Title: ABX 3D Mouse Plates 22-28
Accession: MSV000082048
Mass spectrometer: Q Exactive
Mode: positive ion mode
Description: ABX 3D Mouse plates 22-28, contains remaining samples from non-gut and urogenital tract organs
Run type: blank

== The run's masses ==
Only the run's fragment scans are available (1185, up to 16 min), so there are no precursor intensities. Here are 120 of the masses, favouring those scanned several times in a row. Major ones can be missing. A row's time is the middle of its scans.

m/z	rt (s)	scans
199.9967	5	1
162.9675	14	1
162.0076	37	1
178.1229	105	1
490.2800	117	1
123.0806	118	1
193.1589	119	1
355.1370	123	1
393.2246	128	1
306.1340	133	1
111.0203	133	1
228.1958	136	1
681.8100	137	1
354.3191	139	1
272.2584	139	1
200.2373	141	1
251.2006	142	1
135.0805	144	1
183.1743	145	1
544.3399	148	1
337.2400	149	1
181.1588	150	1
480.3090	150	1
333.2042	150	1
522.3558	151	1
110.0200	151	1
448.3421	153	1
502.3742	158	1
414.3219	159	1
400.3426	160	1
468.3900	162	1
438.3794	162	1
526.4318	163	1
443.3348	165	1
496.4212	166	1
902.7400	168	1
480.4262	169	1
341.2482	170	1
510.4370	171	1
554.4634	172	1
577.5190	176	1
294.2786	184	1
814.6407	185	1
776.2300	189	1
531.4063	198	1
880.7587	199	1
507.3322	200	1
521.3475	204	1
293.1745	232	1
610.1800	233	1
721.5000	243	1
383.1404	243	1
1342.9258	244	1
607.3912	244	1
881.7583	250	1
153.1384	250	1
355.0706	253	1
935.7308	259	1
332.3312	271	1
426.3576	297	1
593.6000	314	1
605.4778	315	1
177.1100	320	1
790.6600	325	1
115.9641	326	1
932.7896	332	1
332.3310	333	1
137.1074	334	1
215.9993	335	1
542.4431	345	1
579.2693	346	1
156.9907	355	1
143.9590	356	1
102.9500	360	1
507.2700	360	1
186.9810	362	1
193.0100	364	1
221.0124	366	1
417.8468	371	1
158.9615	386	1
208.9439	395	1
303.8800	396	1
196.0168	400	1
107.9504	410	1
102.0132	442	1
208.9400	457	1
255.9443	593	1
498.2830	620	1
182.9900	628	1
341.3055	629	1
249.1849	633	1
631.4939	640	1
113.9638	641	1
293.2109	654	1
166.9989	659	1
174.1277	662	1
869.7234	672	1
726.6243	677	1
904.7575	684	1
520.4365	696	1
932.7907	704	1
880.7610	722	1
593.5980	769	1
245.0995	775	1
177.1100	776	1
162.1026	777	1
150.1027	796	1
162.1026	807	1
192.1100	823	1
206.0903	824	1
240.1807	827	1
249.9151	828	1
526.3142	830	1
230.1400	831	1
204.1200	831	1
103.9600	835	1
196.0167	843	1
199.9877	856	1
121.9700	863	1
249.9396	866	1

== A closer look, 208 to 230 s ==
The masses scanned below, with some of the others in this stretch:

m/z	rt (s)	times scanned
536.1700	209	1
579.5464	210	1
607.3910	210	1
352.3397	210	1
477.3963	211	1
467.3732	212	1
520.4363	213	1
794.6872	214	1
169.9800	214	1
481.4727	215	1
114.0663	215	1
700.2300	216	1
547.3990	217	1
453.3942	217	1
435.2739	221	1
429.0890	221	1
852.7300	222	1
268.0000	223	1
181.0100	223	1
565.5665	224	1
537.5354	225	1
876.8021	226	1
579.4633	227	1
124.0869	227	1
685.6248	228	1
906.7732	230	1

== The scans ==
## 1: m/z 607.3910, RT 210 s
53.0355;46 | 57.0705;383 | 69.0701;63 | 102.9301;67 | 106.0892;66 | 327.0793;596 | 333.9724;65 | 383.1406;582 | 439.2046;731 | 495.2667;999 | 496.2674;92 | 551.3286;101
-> Ion C38H56O4P+, likely [M+H]+ of C38H55O4P; structure open. Confidence 0.96.
Ranked candidates for C38H55O4P [M+H]+:
- 0.15 CC(C)(C)c1ccc(OP(=O)(Oc2ccc(C(C)(C)C)cc2C(C)(C)C)Oc2ccc(C(C)(C)C)cc2C(C)(C)C)cc1 (in silico)
- 0.14 (2-tert-butylphenyl) bis(2,4-ditert-butylphenyl) phosphate, CC(C)(C)c1ccc(OP(=O)(Oc2ccccc2C(C)(C)C)Oc2ccc(C(C)(C)C)cc2C(C)(C)C)c(C(C)(C)C)c1
- 0.71 something else
Annotated peaks:
- 57.0705: C4H9+
- 69.0701: C5H9+
- 327.0793: C18H16O4P+
- 383.1406: C22H24O4P+
- 439.2046: C26H32O4P+
- 495.2667: C30H40O4P+
- 551.3286: C34H48O4P+ (loss of C4H8)

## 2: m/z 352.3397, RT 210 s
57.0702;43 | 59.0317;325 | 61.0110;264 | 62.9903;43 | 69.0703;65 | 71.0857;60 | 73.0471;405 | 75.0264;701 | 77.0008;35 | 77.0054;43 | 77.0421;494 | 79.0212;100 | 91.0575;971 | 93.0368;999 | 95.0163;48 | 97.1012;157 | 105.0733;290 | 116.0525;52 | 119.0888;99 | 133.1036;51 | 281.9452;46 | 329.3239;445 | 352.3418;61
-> Low-mass fragments fit 97.1012 C7H13+, 71.0857 C5H11+, 69.0703 C5H9+.

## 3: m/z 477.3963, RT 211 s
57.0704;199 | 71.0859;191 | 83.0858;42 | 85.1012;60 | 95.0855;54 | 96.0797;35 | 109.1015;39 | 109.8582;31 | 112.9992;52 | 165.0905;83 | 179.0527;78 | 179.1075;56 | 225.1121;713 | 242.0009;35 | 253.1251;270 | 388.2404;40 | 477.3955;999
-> Low-mass fragments fit 109.1015 C8H13+, 95.0855 C7H11+, 85.1012 C6H13+, 83.0858 C6H11+, 71.0859 C5H11+, 57.0704 C4H9+.

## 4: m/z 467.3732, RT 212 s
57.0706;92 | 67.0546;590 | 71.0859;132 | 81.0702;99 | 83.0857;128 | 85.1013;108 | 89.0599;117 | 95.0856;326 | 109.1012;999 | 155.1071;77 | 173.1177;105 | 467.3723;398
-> Best ion formula, uncertain: C28H51O5+. Confidence 0.81.
Annotated peaks:
- 57.0706: C4H9+
- 67.0546: C5H7+
- 71.0859: C5H11+
- 81.0702: C6H9+
- 83.0857: C6H11+
- 85.1013: C6H13+
- 95.0856: C7H11+
- 109.1012: C8H13+
- 155.1071: C9H15O2+
- 173.1177: C9H17O3+
- 467.3723: C28H51O5+ (precursor)

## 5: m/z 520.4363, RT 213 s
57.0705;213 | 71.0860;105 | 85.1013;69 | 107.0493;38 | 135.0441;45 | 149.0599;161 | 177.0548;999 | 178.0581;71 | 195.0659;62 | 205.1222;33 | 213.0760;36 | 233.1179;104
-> Ion C32H58NO4+, likely [M+NH4]+ of C32H54O4; structure open. Confidence 0.95.
Annotated peaks:
- 57.0705: C4H9+
- 71.0860: C5H11+
- 85.1013: C6H13+
- 135.0441: C8H7O2+
- 149.0599: C9H9O2+
- 177.0548: C10H9O3+
- 195.0659: C10H11O4+
- 233.1179: C14H17O3+

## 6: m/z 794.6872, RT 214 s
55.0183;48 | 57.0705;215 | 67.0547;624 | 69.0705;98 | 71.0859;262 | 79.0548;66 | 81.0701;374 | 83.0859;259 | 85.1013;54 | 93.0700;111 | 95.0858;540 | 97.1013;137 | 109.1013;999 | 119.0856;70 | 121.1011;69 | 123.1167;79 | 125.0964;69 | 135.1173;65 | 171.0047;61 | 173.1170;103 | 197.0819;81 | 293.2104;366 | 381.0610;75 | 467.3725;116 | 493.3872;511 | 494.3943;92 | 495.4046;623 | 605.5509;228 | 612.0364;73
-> Best ion formula, uncertain: C48H92NO7+.
Annotated peaks:
- 55.0183: C3H3O+
- 57.0705: C4H9+
- 67.0547: C5H7+
- 69.0705: C5H9+
- 71.0859: C5H11+
- 79.0548: C6H7+
- 81.0701: C6H9+
- 83.0859: C6H11+
- 85.1013: C6H13+
- 93.0700: C7H9+
- 95.0858: C7H11+
- 97.1013: C7H13+
- 109.1013: C8H13+
- 119.0856: C9H11+
- 121.1011: C9H13+
- 123.1167: C9H15+
- 125.0964: C8H13O+
- 135.1173: C10H15+
- 173.1170: C9H17O3+
- 197.0819: C10H13O4+
- 293.2104: C18H29O3+
- 467.3725: C28H51O5+
- 495.4046: C30H55O5+
- 605.5509: C39H73O4+

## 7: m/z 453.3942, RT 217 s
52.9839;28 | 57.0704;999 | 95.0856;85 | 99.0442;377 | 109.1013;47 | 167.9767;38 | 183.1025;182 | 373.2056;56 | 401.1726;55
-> Best ion formula, uncertain: C28H53O4+. Confidence 0.65.
Annotated peaks:
- 57.0704: C4H9+
- 95.0856: C7H11+
- 99.0442: C5H7O2+
- 109.1013: C8H13+
- 183.1025: C10H15O3+

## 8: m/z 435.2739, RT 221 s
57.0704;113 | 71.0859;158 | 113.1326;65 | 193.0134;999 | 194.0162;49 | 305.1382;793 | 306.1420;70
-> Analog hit: Dioctyl Phthalate | CCCCCCCCOC(=O)c1ccccc1C(=O)OCCCCCCCC | [M+H]+ | delta +43.9898 | +CO2. Likely C25H38O6, observed as [M+H]+. Treat the relationship as a lead only.
Annotated peaks:
- 57.0704: C4H9+
- 71.0859: C5H11+
- 113.1326: C8H17+
- 193.0134: C9H5O5+
- 305.1382: C17H21O5+

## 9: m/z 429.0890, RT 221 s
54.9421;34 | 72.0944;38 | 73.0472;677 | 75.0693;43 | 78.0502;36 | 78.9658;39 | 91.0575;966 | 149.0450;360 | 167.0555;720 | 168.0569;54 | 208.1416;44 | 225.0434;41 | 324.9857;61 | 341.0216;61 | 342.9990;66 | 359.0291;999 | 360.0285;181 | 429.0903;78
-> Reads as siloxane background ion. Confidence 0.95.

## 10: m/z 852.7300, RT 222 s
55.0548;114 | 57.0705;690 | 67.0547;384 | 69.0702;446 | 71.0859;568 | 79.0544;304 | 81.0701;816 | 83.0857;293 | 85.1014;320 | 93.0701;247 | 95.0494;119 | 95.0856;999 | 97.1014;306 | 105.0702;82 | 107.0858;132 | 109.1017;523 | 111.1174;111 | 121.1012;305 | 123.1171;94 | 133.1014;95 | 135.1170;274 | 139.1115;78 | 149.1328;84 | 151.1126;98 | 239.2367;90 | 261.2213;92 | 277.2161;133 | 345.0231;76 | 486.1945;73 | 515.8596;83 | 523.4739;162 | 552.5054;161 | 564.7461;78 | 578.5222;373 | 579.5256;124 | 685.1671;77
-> Low-mass fragments fit 151.1126 C10H15O+, 149.1328 C11H17+, 135.1170 C10H15+, 133.1014 C10H13+, 123.1171 C9H15+, 121.1012 C9H13+, 111.1174 C8H15+, 109.1017 C8H13+, 107.0858 C8H11+, 105.0702 C8H9+, 97.1014 C7H13+, 95.0856 C7H11+, 95.0494 C6H7O+, 93.0701 C7H9+, 85.1014 C6H13+, 83.0857 C6H11+, 81.0701 C6H9+, 79.0544 C6H7+, 71.0859 C5H11+, 69.0702 C5H9+, 67.0547 C5H7+, 57.0705 C4H9+, 55.0548 C4H7+.

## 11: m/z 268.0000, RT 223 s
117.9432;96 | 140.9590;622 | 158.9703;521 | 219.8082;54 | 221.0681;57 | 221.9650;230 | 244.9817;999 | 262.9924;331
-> Reads as inorganic or metal-containing ion. Confidence 0.80.

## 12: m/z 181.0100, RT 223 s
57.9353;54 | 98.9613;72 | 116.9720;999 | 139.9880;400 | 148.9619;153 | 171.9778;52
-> Reads as inorganic or metal-containing ion. Confidence 0.80.

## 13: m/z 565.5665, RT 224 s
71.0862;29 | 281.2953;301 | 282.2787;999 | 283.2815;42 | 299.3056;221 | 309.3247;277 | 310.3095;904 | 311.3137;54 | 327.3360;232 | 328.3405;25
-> Tentatively N-[2-(hexadecanoylamino)ethyl]octadecanamide, CCCCCCCCCCCCCCCCCC(=O)NCCNC(=O)CCCCCCCCCCCCCCC or a related isomer (C36H72N2O2, [M+H]+). Confidence 0.52.
Ranked candidates for C36H72N2O2 [M+H]+:
- 0.43 N-[2-(hexadecanoylamino)ethyl]octadecanamide, CCCCCCCCCCCCCCCCCC(=O)NCCNC(=O)CCCCCCCCCCCCCCC
- 0.57 something else
Annotated peaks:
- 281.2953: C18H37N2+
- 282.2787: C18H36NO+
- 299.3056: C18H39N2O+

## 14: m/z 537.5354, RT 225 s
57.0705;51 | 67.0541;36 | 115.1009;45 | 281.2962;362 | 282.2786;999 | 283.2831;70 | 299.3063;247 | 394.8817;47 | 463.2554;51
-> Tentatively N-[2-(hexadecanoylamino)ethyl]hexadecanamide, CCCCCCCCCCCCCCCC(=O)NCCNC(=O)CCCCCCCCCCCCCCC or a related isomer (C34H68N2O2, [M+H]+). Confidence 0.50.
Ranked candidates for C34H68N2O2 [M+H]+:
- 0.39 N-[2-(hexadecanoylamino)ethyl]hexadecanamide, CCCCCCCCCCCCCCCC(=O)NCCNC(=O)CCCCCCCCCCCCCCC
- 0.61 something else
Annotated peaks:
- 57.0705: C4H9+
- 281.2962: C18H37N2+
- 282.2786: C18H36NO+
- 299.3063: C18H39N2O+

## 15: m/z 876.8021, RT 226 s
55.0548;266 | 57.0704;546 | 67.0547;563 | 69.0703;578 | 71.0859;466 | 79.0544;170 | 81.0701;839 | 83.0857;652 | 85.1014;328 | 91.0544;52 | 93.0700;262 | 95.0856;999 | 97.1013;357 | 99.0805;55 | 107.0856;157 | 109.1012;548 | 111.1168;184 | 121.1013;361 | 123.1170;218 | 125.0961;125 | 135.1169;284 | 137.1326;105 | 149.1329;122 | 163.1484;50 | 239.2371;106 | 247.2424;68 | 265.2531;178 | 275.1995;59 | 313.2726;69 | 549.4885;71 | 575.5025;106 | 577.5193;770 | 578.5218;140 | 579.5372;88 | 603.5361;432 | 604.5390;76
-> triacylglycerol; TG 52:2; C55H102O6; [M+NH4]+.
Annotated peaks:
- 55.0548: C4H7+
- 57.0704: C4H9+
- 67.0547: C5H7+
- 69.0703: C5H9+
- 71.0859: C5H11+
- 79.0544: C6H7+
- 81.0701: C6H9+
- 83.0857: C6H11+
- 85.1014: C6H13+
- 91.0544: C7H7+
- 93.0700: C7H9+
- 95.0856: C7H11+
- 97.1013: C7H13+
- 99.0805: C6H11O+
- 107.0856: C8H11+
- 109.1012: C8H13+
- 111.1168: C8H15+
- 121.1013: C9H13+
- 123.1170: C9H15+
- 125.0961: C8H13O+
- 135.1169: C10H15+
- 137.1326: C10H17+
- 149.1329: C11H17+
- 163.1484: C12H19+
- 239.2371: C16H31O+
- 247.2424: C18H31+
- 265.2531: C18H33O+
- 549.4885: C35H65O4+
- 575.5025: C37H67O4+
- 577.5193: C37H69O4+
- 579.5372: C37H71O4+
- 603.5361: C39H71O4+

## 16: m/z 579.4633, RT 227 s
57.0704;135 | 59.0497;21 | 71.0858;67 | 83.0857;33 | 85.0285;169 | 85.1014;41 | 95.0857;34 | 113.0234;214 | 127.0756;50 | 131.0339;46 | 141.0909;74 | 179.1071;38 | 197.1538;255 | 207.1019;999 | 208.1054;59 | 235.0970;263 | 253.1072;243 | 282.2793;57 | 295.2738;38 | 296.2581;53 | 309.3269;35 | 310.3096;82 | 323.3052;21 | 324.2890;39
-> Low-mass fragments fit 127.0756 C7H11O2+, 113.0234 C5H5O3+, 85.0285 C4H5O2+, 71.0858 C5H11+, 57.0704 C4H9+.

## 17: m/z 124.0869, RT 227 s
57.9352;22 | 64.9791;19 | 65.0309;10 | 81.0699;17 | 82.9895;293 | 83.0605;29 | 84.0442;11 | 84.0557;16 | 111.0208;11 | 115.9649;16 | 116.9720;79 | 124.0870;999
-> Ion C6H10N3+, likely [M+H]+ of C6H9N3; structure open.

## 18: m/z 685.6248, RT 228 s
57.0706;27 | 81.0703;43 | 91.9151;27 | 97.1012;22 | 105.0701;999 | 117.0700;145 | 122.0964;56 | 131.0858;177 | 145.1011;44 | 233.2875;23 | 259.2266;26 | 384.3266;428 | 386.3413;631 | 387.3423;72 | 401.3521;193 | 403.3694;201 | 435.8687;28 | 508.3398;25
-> Ion C44H81N2O3+, likely [M+H]+ of C44H80N2O3; structure open. Confidence 0.83. Class: Fatty Acyls.
Annotated peaks:
- 81.0703: C6H9+
- 105.0701: C8H9+
- 117.0700: C9H9+
- 122.0964: C8H12N+
- 131.0858: C10H11+
- 145.1011: C11H13+
- 384.3266: C26H42NO+
- 386.3413: C26H44NO+
- 401.3521: C26H45N2O+
- 403.3694: C26H47N2O+

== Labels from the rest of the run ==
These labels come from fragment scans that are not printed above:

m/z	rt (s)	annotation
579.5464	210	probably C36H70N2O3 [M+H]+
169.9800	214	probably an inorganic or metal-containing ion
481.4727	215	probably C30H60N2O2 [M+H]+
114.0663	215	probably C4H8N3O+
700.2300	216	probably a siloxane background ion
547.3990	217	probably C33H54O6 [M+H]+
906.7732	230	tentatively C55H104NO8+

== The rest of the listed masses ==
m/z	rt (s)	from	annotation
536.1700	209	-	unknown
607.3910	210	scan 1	probably C38H55O4P [M+H]+
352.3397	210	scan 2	unknown
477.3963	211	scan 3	unknown
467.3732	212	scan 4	tentatively C28H51O5+
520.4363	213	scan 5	probably C32H54O4 [M+NH4]+
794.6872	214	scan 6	tentatively C48H92NO7+
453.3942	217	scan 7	tentatively C28H53O4+
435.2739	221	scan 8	probably C25H38O6 [M+H]+
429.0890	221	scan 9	probably a siloxane background ion
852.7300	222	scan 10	unknown
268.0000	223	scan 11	probably an inorganic or metal-containing ion
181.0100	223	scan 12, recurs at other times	probably an inorganic or metal-containing ion (perhaps background, or a peak's tail)
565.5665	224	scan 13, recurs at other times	tentatively N-[2-(hexadecanoylamino)ethyl]octadecanamide or an isomer, C36H72N2O2 [M+H]+, usually a lab contaminant (perhaps background, or a peak's tail)
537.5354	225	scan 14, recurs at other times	tentatively N-[2-(hexadecanoylamino)ethyl]hexadecanamide or an isomer, C34H68N2O2 [M+H]+, usually a lab contaminant (perhaps background, or a peak's tail)
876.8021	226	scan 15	TG 52:2, C55H102O6 [M+NH4]+
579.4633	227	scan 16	unknown
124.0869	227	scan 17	probably C6H9N3 [M+H]+
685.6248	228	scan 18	probably C44H80N2O3 [M+H]+